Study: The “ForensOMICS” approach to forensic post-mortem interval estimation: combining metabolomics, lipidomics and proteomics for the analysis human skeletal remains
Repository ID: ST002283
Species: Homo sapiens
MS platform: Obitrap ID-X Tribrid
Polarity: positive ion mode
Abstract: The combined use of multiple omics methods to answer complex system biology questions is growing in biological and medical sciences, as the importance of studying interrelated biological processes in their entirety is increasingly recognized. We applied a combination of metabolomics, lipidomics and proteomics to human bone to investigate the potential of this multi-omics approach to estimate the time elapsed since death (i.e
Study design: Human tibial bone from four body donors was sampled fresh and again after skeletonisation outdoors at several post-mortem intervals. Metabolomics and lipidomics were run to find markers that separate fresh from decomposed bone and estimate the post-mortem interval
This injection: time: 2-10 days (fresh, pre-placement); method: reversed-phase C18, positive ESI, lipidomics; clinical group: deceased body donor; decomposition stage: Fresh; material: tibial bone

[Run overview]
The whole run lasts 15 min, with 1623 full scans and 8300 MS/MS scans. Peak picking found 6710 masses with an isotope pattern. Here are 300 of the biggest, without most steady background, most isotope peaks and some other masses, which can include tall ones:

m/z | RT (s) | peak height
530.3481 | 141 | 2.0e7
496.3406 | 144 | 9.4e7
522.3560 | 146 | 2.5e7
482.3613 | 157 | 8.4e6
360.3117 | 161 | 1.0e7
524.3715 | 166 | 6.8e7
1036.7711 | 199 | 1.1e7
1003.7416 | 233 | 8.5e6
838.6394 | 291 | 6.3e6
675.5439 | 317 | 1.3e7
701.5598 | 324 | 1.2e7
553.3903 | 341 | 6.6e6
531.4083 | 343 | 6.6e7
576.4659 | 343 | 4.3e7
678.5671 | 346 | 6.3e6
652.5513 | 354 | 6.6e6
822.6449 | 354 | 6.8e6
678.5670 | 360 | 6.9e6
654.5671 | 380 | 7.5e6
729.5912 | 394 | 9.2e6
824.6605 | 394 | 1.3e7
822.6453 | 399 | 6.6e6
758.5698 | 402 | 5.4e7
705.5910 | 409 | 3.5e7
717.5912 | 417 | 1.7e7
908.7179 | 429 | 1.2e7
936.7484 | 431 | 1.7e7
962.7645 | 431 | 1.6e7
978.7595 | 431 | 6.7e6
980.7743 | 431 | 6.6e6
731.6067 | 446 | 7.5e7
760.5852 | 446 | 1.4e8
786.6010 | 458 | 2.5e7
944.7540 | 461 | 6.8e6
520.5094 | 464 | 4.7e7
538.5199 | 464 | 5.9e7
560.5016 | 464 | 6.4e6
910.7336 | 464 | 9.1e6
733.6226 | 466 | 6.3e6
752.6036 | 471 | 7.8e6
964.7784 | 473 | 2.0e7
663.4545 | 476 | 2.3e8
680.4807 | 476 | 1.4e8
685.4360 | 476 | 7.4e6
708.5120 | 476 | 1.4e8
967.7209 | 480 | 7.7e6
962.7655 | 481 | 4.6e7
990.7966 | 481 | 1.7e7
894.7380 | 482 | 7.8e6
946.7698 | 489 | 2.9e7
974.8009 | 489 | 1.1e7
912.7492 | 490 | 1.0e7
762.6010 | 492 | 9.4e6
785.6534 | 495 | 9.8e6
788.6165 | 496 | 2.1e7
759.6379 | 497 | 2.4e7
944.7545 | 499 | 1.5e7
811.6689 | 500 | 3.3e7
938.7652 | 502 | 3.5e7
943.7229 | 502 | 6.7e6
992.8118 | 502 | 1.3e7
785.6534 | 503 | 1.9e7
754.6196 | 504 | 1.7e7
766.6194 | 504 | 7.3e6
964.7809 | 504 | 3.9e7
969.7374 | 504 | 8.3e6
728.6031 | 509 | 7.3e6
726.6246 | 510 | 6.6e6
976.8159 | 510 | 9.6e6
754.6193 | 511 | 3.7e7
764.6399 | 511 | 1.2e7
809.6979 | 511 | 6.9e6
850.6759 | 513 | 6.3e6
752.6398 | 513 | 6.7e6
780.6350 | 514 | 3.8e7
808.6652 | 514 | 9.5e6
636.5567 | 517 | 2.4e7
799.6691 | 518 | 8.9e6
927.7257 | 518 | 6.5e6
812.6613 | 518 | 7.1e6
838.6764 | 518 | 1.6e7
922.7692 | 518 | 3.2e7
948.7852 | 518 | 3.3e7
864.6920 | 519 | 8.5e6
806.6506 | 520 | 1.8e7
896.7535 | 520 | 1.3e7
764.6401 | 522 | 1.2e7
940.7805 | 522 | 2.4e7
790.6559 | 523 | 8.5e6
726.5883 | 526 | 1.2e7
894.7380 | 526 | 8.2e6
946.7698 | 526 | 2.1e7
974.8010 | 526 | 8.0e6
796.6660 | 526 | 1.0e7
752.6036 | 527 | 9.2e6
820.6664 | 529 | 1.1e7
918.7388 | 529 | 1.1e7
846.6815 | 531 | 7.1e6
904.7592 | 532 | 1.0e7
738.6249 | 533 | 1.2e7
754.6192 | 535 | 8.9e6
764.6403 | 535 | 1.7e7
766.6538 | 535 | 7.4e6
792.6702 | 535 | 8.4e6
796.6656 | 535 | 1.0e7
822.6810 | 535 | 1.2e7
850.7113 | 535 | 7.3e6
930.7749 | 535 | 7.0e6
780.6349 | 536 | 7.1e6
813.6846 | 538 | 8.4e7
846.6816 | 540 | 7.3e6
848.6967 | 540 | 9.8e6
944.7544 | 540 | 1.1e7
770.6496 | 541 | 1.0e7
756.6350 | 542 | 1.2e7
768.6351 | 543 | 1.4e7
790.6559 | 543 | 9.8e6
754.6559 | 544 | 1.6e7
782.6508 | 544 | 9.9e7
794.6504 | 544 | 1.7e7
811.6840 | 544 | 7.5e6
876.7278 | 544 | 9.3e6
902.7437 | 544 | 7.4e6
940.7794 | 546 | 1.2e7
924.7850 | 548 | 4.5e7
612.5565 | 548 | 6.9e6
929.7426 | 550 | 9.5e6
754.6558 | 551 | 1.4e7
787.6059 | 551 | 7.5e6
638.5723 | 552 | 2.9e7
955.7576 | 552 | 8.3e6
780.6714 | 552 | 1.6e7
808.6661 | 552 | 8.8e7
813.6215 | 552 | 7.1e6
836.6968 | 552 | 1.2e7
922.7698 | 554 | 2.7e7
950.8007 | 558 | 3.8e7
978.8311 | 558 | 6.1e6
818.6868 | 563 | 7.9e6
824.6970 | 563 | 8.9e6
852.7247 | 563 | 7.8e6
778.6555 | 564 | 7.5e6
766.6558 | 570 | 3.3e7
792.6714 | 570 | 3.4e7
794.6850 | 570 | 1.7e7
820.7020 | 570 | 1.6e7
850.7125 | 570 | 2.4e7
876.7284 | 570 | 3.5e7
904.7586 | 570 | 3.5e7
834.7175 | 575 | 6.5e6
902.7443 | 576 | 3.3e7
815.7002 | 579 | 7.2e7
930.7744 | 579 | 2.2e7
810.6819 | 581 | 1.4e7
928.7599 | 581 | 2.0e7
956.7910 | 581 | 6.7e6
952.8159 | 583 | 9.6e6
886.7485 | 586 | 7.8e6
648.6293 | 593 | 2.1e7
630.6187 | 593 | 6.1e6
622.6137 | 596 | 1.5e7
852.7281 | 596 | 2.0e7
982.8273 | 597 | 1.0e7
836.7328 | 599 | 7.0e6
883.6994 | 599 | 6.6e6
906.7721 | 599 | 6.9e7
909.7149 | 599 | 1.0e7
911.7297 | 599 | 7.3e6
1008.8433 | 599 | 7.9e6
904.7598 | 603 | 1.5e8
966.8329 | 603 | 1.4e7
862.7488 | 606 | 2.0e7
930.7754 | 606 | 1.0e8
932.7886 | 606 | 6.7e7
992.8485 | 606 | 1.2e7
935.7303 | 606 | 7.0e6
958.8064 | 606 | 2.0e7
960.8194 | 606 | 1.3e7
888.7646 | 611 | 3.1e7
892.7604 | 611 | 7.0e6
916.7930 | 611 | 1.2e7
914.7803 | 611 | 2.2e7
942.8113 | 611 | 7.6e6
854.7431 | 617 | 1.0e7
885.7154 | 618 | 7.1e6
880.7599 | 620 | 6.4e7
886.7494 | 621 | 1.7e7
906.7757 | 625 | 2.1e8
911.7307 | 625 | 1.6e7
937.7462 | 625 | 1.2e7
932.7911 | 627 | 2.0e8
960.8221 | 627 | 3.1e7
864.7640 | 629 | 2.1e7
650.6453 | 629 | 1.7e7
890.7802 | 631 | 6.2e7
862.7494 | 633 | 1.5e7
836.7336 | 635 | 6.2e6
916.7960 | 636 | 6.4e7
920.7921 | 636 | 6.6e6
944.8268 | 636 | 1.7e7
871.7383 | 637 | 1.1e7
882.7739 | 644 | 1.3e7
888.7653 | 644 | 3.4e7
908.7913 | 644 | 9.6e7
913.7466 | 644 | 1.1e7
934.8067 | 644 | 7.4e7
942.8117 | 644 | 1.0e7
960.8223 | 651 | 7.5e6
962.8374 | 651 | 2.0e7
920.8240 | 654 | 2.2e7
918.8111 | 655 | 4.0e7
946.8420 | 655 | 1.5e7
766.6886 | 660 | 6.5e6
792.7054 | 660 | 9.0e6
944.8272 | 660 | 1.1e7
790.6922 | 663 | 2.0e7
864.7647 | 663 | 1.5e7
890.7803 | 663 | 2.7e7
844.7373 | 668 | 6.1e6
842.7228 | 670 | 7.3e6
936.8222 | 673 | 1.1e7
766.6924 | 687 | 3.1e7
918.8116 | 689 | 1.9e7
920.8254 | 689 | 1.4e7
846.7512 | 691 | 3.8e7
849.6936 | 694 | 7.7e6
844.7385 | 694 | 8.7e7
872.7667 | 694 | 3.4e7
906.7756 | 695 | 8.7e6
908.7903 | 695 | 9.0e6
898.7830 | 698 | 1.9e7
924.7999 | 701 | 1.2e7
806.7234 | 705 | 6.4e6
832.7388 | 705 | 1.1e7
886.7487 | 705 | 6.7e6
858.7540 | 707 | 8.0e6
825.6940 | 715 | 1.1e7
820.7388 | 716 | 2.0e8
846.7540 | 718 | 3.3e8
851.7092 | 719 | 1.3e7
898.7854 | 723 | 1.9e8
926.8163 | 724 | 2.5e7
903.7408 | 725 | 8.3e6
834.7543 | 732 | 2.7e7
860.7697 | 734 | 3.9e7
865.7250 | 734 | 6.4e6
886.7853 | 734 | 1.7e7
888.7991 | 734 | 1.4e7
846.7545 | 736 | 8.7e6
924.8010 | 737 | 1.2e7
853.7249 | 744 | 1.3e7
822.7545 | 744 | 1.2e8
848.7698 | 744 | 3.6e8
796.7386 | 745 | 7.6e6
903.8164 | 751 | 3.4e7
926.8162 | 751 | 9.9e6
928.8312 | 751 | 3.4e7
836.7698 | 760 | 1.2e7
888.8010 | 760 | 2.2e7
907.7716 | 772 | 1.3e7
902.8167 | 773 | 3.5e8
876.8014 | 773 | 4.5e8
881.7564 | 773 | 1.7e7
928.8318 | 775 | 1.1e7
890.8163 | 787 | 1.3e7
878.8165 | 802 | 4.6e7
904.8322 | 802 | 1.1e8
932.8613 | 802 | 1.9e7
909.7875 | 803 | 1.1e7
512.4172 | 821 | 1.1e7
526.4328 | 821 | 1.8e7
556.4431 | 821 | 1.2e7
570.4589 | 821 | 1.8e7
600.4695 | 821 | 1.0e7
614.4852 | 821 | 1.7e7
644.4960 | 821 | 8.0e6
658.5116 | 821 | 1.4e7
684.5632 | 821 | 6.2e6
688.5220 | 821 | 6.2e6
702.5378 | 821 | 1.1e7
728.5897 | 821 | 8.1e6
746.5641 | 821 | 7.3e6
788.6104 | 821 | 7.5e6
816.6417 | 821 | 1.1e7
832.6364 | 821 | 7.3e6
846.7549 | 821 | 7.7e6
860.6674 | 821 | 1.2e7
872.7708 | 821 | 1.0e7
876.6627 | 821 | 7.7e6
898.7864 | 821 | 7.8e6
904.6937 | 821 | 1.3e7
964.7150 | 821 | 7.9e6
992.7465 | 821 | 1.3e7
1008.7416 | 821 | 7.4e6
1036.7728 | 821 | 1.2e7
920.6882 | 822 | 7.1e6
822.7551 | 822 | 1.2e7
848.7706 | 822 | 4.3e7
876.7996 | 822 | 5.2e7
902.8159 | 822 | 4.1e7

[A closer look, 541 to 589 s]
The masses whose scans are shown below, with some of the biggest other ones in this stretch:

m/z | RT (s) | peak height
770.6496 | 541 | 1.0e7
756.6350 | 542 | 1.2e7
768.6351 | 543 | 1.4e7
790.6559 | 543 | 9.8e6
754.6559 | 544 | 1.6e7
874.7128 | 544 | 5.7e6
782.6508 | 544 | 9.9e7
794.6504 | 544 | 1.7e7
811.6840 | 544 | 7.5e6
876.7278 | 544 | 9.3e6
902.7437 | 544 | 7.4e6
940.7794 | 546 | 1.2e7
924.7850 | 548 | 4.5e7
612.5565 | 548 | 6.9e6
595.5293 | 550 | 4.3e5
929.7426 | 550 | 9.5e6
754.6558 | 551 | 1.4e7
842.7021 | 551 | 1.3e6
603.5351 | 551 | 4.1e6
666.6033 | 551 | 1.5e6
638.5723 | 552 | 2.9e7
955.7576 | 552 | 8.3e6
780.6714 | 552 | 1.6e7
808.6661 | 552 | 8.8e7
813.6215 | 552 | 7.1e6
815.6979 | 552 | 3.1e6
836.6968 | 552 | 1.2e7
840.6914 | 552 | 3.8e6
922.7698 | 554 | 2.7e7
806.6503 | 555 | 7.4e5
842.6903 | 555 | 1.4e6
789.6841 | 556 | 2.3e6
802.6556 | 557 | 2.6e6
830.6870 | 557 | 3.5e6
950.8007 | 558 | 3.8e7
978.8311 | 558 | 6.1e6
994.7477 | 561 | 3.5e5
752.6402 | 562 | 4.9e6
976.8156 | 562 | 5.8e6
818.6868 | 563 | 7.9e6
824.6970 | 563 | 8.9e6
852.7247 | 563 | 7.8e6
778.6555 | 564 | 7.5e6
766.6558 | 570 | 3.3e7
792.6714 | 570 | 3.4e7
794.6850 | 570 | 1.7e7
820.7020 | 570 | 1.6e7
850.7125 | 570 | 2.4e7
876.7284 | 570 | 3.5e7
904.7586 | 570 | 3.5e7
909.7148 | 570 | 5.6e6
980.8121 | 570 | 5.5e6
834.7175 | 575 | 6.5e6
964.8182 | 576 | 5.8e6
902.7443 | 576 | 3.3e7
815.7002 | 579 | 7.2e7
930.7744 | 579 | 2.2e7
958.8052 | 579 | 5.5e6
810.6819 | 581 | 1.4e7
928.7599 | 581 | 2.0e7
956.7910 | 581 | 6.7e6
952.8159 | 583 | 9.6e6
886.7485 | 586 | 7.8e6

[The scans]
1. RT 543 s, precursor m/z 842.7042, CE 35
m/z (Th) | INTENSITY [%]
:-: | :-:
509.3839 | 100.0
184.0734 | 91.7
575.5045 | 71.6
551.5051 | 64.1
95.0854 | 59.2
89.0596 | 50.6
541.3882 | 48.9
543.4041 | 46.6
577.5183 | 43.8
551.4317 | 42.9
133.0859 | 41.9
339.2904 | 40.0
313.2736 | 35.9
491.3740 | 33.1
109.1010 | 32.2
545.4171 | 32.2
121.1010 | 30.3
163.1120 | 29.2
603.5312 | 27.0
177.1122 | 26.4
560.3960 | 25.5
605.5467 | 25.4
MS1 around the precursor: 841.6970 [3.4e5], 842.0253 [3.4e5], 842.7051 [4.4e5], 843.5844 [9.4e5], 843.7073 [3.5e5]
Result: Precursor ion composition C49H97NO7P+; no structure assigned.
Peaks: 95.0854 C7H11+; 109.1010 C8H13+; 163.1120 C11H15O+; 184.0734 C5H15NO4P+; 313.2736 C19H37O3+; 339.2904 C21H39O3+; 541.3882 C30H56NO5P+•; 551.5051 C35H67O4+; 575.5045 C37H67O4+; 577.5183 C37H69O4+; 603.5312 C39H71O4+; 605.5467 C39H73O4+

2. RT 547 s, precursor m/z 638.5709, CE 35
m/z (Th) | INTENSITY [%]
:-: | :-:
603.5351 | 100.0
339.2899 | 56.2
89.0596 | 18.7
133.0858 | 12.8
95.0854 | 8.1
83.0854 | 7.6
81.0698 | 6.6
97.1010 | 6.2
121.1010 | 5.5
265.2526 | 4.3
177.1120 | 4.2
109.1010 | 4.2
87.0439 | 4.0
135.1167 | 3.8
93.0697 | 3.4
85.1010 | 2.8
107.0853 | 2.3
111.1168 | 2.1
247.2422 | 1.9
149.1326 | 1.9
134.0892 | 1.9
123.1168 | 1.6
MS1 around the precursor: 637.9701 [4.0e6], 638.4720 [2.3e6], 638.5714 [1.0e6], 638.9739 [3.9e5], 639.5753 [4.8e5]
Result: Best ion formula, uncertain: C39H76NO5+.
Peaks: 81.0698 C6H9+; 83.0854 C6H11+; 87.0439 C4H7O2+; 95.0854 C7H11+; 97.1010 C7H13+; 109.1010 C8H13+; 265.2526 C18H33O+; 339.2899 C21H39O3+; 603.5351 C39H71O4+ (loss of H2O + NH3)

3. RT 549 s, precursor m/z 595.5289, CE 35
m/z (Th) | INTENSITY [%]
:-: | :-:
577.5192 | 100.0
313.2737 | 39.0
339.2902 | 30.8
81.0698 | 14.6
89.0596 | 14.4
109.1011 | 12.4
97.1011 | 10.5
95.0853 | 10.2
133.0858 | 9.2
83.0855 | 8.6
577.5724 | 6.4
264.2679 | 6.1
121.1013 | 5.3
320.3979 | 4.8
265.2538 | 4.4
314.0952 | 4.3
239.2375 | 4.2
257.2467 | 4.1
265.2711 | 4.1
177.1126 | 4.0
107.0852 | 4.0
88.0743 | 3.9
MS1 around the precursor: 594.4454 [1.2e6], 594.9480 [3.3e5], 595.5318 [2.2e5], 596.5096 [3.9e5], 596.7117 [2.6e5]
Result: Ion C37H71O5+, likely [M+H]+ of C37H70O5; structure open. Likely class: Glycerolipids.
Peaks: 81.0698 C6H9+; 83.0855 C6H11+; 95.0853 C7H11+; 97.1011 C7H13+; 109.1011 C8H13+; 239.2375 C16H31O+; 257.2467 C16H33O2+; 313.2737 C19H37O3+; 339.2902 C21H39O3+; 577.5192 C37H69O4+ (loss of H2O)

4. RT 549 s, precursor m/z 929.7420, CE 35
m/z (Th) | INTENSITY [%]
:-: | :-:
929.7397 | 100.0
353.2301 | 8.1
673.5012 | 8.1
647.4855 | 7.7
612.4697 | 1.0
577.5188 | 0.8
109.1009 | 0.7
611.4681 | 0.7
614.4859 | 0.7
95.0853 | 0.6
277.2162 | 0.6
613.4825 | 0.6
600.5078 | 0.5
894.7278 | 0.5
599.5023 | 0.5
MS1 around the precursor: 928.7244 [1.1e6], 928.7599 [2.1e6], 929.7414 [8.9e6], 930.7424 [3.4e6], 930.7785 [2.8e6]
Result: Best ion formula, uncertain: C55H102NaO9+.
Peaks: 95.0853 C7H11+; 109.1009 C8H13+; 277.2162 C18H29O2+; 612.4697 C37H65NaO5+•; 613.4825 C37H66NaO5+; 673.5012 C39H70NaO7+; 929.7397 precursor

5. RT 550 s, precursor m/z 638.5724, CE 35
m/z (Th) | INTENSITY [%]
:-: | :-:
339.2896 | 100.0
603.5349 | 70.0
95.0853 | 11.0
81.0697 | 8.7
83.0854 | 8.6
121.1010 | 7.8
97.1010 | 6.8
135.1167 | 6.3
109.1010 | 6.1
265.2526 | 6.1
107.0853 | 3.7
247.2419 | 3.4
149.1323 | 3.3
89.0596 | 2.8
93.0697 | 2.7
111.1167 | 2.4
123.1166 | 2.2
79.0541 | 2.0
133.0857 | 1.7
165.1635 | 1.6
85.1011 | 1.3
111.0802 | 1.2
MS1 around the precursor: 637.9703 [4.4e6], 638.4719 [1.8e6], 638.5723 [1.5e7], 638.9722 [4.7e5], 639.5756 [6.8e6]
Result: diacylglycerol; DG 18:1_18:1; C39H72O5; [M+NH4]+. Chain lengths come from the fragments; sn-positions and double-bond positions are open.
Peaks: 81.0697 C6H9+; 83.0854 C6H11+; 95.0853 C7H11+; 97.1010 C7H13+; 109.1010 C8H13+; 135.1167 C10H15+; 265.2526 C18H33O+; 339.2896 C21H39O3+; 603.5349 C39H71O4+ (loss of H2O + NH3)

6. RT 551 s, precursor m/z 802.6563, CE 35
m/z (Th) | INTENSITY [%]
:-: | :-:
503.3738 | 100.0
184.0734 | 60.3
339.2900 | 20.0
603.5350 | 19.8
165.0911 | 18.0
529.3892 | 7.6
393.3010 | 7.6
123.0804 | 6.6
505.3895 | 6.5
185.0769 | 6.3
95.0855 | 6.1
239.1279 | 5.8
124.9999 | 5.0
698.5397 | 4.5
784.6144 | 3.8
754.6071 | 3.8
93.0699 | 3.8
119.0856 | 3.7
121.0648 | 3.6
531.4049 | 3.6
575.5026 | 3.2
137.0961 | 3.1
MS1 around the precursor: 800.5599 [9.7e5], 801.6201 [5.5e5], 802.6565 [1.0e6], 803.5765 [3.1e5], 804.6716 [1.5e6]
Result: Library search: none. Formula: undetermined. Fragments with one fitting formula: 123.0804 C8H11O+, 95.0855 C7H11+.

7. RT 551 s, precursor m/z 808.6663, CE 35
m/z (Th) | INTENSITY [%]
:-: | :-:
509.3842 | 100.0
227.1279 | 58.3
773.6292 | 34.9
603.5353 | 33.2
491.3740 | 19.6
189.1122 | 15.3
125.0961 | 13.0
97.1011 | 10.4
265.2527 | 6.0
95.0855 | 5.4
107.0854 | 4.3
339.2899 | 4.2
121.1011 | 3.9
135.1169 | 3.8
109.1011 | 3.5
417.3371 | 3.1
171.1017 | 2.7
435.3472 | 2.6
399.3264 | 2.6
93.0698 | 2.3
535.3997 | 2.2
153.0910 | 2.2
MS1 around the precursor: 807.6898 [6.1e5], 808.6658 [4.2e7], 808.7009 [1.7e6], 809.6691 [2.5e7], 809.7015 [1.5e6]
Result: Best ion formula, uncertain: C48H90NO8+.
Peaks: 95.0855 C7H11+; 97.1011 C7H13+; 107.0854 C8H11+; 125.0961 C8H13O+; 189.1122 C9H17O4+; 227.1279 C12H19O4+; 265.2527 C18H33O+; 339.2899 C21H39O3+; 491.3740 C30H51O5+; 509.3842 C30H53O6+; 603.5353 C39H71O4+; 773.6292 C48H85O7+ (loss of H2O + NH3)

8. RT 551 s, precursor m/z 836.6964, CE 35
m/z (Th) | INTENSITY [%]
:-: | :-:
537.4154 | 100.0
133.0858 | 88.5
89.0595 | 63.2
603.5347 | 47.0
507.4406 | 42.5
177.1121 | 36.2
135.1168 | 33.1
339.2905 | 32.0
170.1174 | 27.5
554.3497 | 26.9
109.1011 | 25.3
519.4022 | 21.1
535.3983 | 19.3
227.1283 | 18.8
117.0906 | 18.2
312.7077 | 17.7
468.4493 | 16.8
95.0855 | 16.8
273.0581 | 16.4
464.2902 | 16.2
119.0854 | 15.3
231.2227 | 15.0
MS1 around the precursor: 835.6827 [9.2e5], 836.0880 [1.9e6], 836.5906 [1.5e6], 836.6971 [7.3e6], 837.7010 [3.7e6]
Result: Best ion formula, uncertain: C50H94NO8+. A better scan would help confirm this.
Peaks: 95.0855 C7H11+; 109.1011 C8H13+; 117.0906 C6H13O2+; 119.0854 C9H11+; 135.1168 C10H15+; 170.1174 C9H16NO2+; 227.1283 C12H19O4+; 339.2905 C21H39O3+; 507.4406 C32H59O4+; 519.4022 C32H55O5+; 535.3983 C32H55O6+; 537.4154 C32H57O6+; 603.5347 C39H71O4+

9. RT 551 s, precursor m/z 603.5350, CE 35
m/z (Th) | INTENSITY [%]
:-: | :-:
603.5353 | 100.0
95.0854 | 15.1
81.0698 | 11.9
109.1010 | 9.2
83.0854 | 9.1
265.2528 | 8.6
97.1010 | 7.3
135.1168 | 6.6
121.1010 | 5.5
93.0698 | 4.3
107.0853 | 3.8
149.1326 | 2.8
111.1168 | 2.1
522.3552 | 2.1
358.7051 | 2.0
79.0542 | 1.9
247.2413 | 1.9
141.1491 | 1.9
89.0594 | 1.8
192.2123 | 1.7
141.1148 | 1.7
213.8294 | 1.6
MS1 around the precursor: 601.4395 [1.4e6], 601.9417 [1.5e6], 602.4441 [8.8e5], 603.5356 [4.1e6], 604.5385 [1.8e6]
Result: Comes out with scan 5, and together they fit one molecule, C39H72O5, as [M+NH4]+ there and [M+H-H2O]+ here. That would make the ion C39H71O4+.
Peaks: 79.0542 C6H7+; 81.0698 C6H9+; 83.0854 C6H11+; 93.0698 C7H9+; 95.0854 C7H11+; 97.1010 C7H13+; 107.0853 C8H11+; 109.1010 C8H13+; 111.1168 C8H15+; 135.1168 C10H15+; 149.1326 C11H17+; 247.2413 C18H31+; 265.2528 C18H33O+; 603.5353 precursor

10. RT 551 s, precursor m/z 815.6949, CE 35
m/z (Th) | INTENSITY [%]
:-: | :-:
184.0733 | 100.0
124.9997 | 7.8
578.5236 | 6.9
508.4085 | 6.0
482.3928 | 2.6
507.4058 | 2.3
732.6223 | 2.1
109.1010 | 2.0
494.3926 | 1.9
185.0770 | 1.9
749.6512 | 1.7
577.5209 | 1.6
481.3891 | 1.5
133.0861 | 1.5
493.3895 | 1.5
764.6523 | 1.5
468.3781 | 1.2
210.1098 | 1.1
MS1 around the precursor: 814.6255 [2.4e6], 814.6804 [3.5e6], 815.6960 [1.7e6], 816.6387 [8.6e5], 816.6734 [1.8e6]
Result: Ion C47H96N2O6P+, likely [M+H]+ of C47H95N2O6P; structure open.
Peaks: 124.9997 C2H6O4P+; 184.0733 C5H15NO4P+; 578.5236 C33H73NO4P+

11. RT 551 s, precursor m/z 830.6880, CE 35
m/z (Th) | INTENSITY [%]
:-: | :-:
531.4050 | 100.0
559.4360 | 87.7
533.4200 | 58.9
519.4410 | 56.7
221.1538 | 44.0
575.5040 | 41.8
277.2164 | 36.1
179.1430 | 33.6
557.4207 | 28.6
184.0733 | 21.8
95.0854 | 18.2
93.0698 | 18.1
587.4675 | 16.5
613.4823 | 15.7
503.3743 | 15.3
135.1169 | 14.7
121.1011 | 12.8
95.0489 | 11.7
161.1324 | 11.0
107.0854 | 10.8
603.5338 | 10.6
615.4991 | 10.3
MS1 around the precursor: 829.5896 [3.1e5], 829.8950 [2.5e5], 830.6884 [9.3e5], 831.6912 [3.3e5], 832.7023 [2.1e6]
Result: Ion C51H92NO7+, likely [M+NH4]+ of C51H88O7; structure open. Likely class: Glycerolipids.
Peaks: 93.0698 C7H9+; 95.0489 C6H7O+; 95.0854 C7H11+; 107.0854 C8H11+; 135.1169 C10H15+; 161.1324 C12H17+; 179.1430 C12H19O+; 221.1538 C14H21O2+; 277.2164 C18H29O2+; 503.3743 C31H51O5+; 519.4410 C33H59O4+; 531.4050 C33H55O5+; 533.4200 C33H57O5+; 557.4207 C35H57O5+; 559.4360 C35H59O5+; 575.5040 C37H67O4+; 587.4675 C37H63O5+; 603.5338 C39H71O4+; 613.4823 C39H65O5+; 615.4991 C39H67O5+

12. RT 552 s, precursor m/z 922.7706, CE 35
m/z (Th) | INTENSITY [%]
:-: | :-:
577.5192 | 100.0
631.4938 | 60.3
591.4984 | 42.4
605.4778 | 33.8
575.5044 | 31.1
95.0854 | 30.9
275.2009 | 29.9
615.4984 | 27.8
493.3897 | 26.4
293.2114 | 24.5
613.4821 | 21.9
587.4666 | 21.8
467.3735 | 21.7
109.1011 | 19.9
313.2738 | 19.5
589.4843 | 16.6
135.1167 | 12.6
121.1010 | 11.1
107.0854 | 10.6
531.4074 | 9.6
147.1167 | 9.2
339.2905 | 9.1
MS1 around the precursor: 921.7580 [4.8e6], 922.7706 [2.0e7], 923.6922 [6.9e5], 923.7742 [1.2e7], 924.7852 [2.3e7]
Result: Best ion formula, uncertain: C55H104NO9+.
Peaks: 95.0854 C7H11+; 107.0854 C8H11+; 109.1011 C8H13+; 135.1167 C10H15+; 147.1167 C11H15+; 275.2009 C18H27O2+; 293.2114 C18H29O3+; 313.2738 C19H37O3+; 339.2905 C21H39O3+; 467.3735 C28H51O5+; 493.3897 C30H53O5+; 575.5044 C37H67O4+; 577.5192 C37H69O4+; 589.4843 C37H65O5+; 591.4984 C37H67O5+; 605.4778 C37H65O6+

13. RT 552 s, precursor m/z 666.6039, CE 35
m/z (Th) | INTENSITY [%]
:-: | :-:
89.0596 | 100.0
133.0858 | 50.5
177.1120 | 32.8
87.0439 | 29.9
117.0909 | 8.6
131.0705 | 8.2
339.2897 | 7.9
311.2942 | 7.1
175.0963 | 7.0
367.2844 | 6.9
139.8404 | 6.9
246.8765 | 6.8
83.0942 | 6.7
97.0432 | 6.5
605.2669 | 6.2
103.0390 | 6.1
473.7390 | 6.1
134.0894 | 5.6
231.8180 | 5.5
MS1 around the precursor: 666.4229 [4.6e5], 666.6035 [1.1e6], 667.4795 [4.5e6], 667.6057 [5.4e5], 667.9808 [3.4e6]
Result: Ion C41H80NO5+, likely [M+NH4]+ of C41H76O5; structure open. Likely class: Glycerolipids. A better scan would help confirm this.
Peaks: 87.0439 C4H7O2+; 103.0390 C4H7O3+; 117.0909 C6H13O2+; 131.0705 C6H11O3+; 175.0963 C8H15O4+; 311.2942 C20H39O2+; 339.2897 C21H39O3+; 367.2844 C22H39O4+

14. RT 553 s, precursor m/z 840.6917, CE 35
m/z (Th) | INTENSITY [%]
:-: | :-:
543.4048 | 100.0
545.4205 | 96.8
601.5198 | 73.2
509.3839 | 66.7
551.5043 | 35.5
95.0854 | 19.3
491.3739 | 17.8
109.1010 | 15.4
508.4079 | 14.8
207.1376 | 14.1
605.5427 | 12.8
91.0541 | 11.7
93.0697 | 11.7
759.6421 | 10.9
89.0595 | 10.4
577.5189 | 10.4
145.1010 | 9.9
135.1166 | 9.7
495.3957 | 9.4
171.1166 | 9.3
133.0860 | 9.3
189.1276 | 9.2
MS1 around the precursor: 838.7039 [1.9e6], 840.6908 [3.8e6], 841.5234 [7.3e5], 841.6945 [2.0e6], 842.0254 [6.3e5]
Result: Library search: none. Formula: undetermined. Fragments with one fitting formula: 171.1166 C13H15+, 145.1010 C11H13+, 135.1166 C10H15+, 109.1010 C8H13+, 95.0854 C7H11+, 93.0697 C7H9+, 91.0541 C7H7+, 89.0595 C4H9O2+.

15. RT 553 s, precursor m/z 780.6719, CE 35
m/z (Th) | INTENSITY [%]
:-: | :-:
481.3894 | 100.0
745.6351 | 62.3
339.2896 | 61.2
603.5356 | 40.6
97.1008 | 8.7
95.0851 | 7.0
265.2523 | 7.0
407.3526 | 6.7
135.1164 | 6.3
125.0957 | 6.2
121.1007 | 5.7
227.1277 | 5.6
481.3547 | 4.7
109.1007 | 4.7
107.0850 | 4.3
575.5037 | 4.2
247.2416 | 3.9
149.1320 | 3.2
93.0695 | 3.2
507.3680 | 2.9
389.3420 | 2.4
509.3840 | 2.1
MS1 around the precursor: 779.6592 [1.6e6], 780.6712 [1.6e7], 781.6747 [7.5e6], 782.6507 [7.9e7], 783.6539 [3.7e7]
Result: Ion C47H90NO7+, likely [M+NH4]+ of C47H86O7; structure open.
Peaks: 95.0851 C7H11+; 97.1008 C7H13+; 107.0850 C8H11+; 109.1007 C8H13+; 125.0957 C8H13O+; 135.1164 C10H15+; 227.1277 C12H19O4+; 265.2523 C18H33O+; 339.2896 C21H39O3+; 407.3526 C26H47O3+; 481.3894 C29H53O5+; 575.5037 C37H67O4+; 603.5356 C39H71O4+; 745.6351 C47H85O6+ (loss of H2O + NH3)

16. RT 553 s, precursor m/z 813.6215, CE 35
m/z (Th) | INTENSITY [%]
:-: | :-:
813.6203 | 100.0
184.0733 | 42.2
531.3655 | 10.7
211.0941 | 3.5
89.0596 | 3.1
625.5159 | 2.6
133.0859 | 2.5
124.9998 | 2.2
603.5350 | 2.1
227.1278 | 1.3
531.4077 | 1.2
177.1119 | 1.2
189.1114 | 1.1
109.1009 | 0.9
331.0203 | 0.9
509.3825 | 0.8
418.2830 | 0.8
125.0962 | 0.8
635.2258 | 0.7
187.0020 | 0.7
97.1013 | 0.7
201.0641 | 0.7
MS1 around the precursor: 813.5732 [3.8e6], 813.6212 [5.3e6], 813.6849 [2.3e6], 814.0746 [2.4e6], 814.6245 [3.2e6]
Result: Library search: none. Formula: undetermined. Fragments with one fitting formula: 89.0596 C4H9O2+. The spectrum may be mixed.

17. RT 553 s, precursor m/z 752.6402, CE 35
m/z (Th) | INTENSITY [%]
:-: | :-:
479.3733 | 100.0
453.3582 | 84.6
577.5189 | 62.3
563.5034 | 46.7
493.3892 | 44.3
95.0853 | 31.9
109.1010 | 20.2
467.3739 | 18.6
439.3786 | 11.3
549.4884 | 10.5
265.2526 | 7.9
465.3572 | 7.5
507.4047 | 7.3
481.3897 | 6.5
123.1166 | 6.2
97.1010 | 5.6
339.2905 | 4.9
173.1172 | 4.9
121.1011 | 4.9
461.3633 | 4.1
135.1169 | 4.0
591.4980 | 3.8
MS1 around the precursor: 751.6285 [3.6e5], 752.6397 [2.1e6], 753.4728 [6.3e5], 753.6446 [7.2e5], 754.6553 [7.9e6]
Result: Best ion formula, uncertain: C45H86NO7+.
Peaks: 95.0853 C7H11+; 97.1010 C7H13+; 109.1010 C8H13+; 123.1166 C9H15+; 173.1172 C9H17O3+; 265.2526 C18H33O+; 339.2905 C21H39O3+; 439.3786 C27H51O4+; 453.3582 C27H49O5+; 465.3572 C28H49O5+; 467.3739 C28H51O5+; 479.3733 C29H51O5+; 481.3897 C29H53O5+; 493.3892 C30H53O5+; 507.4047 C31H55O5+; 549.4884 C35H65O4+; 563.5034 C36H67O4+; 577.5189 C37H69O4+

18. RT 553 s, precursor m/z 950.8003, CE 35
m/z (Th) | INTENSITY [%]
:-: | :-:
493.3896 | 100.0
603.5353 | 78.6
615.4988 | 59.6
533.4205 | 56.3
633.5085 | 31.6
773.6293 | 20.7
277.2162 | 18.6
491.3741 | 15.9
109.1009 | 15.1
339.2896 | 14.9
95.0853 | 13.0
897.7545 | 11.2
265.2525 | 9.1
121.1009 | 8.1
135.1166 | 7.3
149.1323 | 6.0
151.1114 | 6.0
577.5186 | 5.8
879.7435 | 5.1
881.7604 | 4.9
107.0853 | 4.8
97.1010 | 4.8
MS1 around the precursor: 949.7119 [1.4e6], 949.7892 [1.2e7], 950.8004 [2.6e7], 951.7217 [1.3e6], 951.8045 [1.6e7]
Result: Best ion formula, uncertain: C57H108NO9+.
Peaks: 95.0853 C7H11+; 97.1010 C7H13+; 107.0853 C8H11+; 109.1009 C8H13+; 135.1166 C10H15+; 149.1323 C11H17+; 151.1114 C10H15O+; 265.2525 C18H33O+; 277.2162 C18H29O2+; 339.2896 C21H39O3+; 491.3741 C30H51O5+; 493.3896 C30H53O5+; 533.4205 C33H57O5+; 577.5186 C37H69O4+; 603.5353 C39H71O4+; 633.5085 C39H69O6+; 879.7435 C57H99O6+; 897.7545 C57H101O7+ (loss of 2 H2O + NH3)

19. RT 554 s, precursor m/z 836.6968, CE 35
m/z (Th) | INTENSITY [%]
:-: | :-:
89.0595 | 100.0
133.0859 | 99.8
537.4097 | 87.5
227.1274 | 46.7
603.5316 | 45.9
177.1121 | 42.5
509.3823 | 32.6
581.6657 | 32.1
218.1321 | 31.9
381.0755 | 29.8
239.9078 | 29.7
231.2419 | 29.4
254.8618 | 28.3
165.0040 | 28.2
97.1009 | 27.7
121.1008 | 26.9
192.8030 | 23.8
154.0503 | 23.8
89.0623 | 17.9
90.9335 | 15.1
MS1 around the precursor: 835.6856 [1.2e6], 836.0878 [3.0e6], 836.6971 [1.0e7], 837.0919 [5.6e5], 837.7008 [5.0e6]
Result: Best ion formula, uncertain: C50H94NO8+. A better scan would help confirm this.
Peaks: 97.1009 C7H13+; 154.0503 C7H8NO3+; 227.1274 C12H19O4+; 509.3823 C30H53O6+; 603.5316 C39H71O4+

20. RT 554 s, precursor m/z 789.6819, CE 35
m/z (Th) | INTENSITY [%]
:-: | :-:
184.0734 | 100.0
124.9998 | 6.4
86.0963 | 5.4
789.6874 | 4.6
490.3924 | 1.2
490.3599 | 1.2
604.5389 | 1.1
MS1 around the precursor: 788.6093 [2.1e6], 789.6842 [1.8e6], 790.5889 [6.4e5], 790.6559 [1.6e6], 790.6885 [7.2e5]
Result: sphingomyelin; SM 40:0;O2; C45H93N2O6P; [M+H]+.
Peaks: 86.0963 C5H12N+; 124.9998 C2H6O4P+; 184.0734 C5H15NO4P+; 789.6874 precursor

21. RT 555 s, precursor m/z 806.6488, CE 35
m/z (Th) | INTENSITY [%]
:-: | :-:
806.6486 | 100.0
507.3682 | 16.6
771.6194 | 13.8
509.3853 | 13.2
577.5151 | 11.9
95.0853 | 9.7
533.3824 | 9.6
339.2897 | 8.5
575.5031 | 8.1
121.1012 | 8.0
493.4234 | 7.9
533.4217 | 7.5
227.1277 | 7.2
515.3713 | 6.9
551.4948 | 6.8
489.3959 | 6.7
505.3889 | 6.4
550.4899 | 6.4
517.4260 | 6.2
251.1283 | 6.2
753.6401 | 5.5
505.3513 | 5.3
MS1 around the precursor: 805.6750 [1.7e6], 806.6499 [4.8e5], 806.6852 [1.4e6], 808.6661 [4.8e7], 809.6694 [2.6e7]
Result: The ion is C46H89NNaO8+. This ion alone may not settle the call. The spectrum may be mixed.
Peaks: 95.0853 C7H11+; 227.1277 C12H19O4+; 251.1283 C14H19O4+; 339.2897 C21H39O3+; 505.3513 C28H50NaO6+; 509.3853 C30H53O6+; 533.3824 C30H54NaO6+; 577.5151 C35H70NaO4+; 806.6486 precursor

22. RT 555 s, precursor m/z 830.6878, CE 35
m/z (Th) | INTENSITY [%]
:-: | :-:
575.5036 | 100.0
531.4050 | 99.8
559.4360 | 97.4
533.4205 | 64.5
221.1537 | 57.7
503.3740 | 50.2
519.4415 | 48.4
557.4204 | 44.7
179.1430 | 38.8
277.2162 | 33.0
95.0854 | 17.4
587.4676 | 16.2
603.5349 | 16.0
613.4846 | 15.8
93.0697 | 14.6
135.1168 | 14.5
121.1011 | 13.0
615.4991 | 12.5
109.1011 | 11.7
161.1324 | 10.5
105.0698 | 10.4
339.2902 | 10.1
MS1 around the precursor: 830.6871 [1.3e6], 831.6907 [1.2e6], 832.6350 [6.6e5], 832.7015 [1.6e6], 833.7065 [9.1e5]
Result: Ion C51H92NO7+, likely [M+NH4]+ of C51H88O7; structure open.
Peaks: 93.0697 C7H9+; 95.0854 C7H11+; 105.0698 C8H9+; 109.1011 C8H13+; 135.1168 C10H15+; 161.1324 C12H17+; 179.1430 C12H19O+; 221.1537 C14H21O2+; 277.2162 C18H29O2+; 339.2902 C21H39O3+; 503.3740 C31H51O5+; 519.4415 C33H59O4+; 531.4050 C33H55O5+; 533.4205 C33H57O5+; 557.4204 C35H57O5+; 559.4360 C35H59O5+; 575.5036 C37H67O4+; 587.4676 C37H63O5+; 603.5349 C39H71O4+; 613.4846 C39H65O5+; 615.4991 C39H67O5+

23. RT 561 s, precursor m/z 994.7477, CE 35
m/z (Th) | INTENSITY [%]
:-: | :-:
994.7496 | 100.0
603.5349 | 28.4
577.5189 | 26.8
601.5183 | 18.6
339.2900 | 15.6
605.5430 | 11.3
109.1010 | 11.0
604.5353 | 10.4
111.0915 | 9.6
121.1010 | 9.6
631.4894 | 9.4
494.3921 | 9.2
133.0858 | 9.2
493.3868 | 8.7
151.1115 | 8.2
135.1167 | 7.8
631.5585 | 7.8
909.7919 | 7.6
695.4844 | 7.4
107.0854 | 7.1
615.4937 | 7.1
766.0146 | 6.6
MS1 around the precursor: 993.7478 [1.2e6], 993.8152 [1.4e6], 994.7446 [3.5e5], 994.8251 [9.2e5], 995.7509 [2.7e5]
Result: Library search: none. Formula: undetermined. Fragments with one fitting formula: 135.1167 C10H15+, 111.0915 C6H11N2+, 109.1010 C8H13+, 107.0854 C8H11+. The spectrum may be mixed.

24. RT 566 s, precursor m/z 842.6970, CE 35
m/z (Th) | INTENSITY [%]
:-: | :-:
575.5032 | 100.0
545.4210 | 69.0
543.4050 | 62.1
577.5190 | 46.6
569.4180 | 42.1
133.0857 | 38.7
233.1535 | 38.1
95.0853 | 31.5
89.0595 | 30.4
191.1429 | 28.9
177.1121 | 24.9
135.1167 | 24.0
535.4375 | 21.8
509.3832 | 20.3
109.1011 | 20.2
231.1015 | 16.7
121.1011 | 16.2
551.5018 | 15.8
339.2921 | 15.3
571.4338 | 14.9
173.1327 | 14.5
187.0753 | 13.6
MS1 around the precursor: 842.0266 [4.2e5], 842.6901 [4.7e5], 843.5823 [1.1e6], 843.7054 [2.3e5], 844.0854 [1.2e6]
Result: Tentatively the lipid HexCer 43:2;O3 (C49H93NO9, [M+H]+). What was isolated is the M+2 isotope of that ion.

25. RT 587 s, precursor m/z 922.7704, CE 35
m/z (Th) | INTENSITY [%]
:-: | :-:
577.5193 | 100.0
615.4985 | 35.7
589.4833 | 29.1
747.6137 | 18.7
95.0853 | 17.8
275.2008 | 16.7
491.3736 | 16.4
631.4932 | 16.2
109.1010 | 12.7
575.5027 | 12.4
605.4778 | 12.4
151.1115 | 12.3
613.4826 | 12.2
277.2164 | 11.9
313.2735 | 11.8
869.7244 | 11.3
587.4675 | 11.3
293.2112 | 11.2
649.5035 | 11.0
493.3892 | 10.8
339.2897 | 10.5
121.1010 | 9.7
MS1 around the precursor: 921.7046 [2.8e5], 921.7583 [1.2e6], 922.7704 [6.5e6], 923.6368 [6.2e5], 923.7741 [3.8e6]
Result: Ion C55H104NO9+, likely [M+NH4]+ of C55H100O9; structure open.
Peaks: 95.0853 C7H11+; 109.1010 C8H13+; 151.1115 C10H15O+; 275.2008 C18H27O2+; 277.2164 C18H29O2+; 293.2112 C18H29O3+; 313.2735 C19H37O3+; 339.2897 C21H39O3+; 491.3736 C30H51O5+; 493.3892 C30H53O5+; 575.5027 C37H67O4+; 577.5193 C37H69O4+; 589.4833 C37H65O5+; 605.4778 C37H65O6+; 649.5035 C39H69O7+; 747.6137 C46H83O7+; 869.7244 C55H97O7+ (loss of 2 H2O + NH3)

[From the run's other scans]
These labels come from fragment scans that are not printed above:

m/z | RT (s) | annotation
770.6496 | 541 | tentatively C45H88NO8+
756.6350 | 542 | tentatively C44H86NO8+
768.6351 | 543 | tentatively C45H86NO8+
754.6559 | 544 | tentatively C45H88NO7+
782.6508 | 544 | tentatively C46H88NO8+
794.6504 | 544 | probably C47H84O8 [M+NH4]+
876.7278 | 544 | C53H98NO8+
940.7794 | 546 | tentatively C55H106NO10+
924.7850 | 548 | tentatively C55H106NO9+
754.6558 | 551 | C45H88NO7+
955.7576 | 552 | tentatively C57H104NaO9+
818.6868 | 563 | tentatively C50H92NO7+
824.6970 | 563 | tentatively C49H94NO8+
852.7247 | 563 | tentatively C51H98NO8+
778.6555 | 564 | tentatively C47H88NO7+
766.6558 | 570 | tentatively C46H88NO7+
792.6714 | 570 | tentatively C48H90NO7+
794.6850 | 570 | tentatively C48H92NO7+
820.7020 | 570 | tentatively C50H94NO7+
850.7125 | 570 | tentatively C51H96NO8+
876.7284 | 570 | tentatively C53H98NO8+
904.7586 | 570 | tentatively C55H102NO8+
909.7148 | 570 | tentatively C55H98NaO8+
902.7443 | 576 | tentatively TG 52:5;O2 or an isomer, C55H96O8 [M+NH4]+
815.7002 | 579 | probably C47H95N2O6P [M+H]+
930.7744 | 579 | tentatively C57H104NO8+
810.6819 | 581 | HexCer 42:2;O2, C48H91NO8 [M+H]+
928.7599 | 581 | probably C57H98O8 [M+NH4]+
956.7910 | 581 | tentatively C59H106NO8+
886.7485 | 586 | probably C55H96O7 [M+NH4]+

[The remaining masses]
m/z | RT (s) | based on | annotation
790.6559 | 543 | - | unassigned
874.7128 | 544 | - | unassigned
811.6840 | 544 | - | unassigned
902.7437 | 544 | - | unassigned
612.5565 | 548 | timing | probably [M+NH4]+ of the molecule that gives 595.5293 (C37H70O5)
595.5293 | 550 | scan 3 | probably C37H70O5 [M+H]+
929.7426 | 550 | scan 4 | tentatively C55H102NaO9+
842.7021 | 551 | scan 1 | C49H97NO7P+
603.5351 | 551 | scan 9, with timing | probably [M+H-H2O]+ of the molecule that gives 638.5723 (DG 18:1_18:1)
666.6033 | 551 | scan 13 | probably C41H76O5 [M+NH4]+
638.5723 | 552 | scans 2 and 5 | DG 18:1_18:1, C39H72O5 [M+NH4]+
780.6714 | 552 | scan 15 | probably C47H86O7 [M+NH4]+
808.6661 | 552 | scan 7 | tentatively C48H90NO8+
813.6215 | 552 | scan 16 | unassigned
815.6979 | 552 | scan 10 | probably C47H95N2O6P [M+H]+
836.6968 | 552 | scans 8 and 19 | tentatively C50H94NO8+
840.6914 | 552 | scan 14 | unassigned
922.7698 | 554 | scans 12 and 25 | probably C55H100O9 [M+NH4]+
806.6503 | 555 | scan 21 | probably C46H89NNaO8+ (the spectrum may be mixed)
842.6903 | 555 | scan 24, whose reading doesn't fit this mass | unassigned
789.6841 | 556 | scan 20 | SM 40:0;O2, C45H93N2O6P [M+H]+
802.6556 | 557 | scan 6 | unassigned
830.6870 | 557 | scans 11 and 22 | probably C51H88O7 [M+NH4]+
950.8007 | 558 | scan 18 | tentatively C57H108NO9+
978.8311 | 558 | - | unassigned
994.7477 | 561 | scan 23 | unassigned
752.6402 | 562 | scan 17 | tentatively C45H86NO7+
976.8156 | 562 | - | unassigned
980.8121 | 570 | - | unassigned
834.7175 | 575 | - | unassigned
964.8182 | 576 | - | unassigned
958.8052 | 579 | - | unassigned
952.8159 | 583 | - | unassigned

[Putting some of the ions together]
- At 550 s, 2 masses probably come from one molecule, C37H70O5: 595.5293 [M+H]+ and 612.5565 [M+NH4]+.
- At 552 s, 2 masses probably come from one molecule, DG 18:1_18:1 (C39H72O5): 638.5723 [M+NH4]+ and 603.5351 [M+H-H2O]+.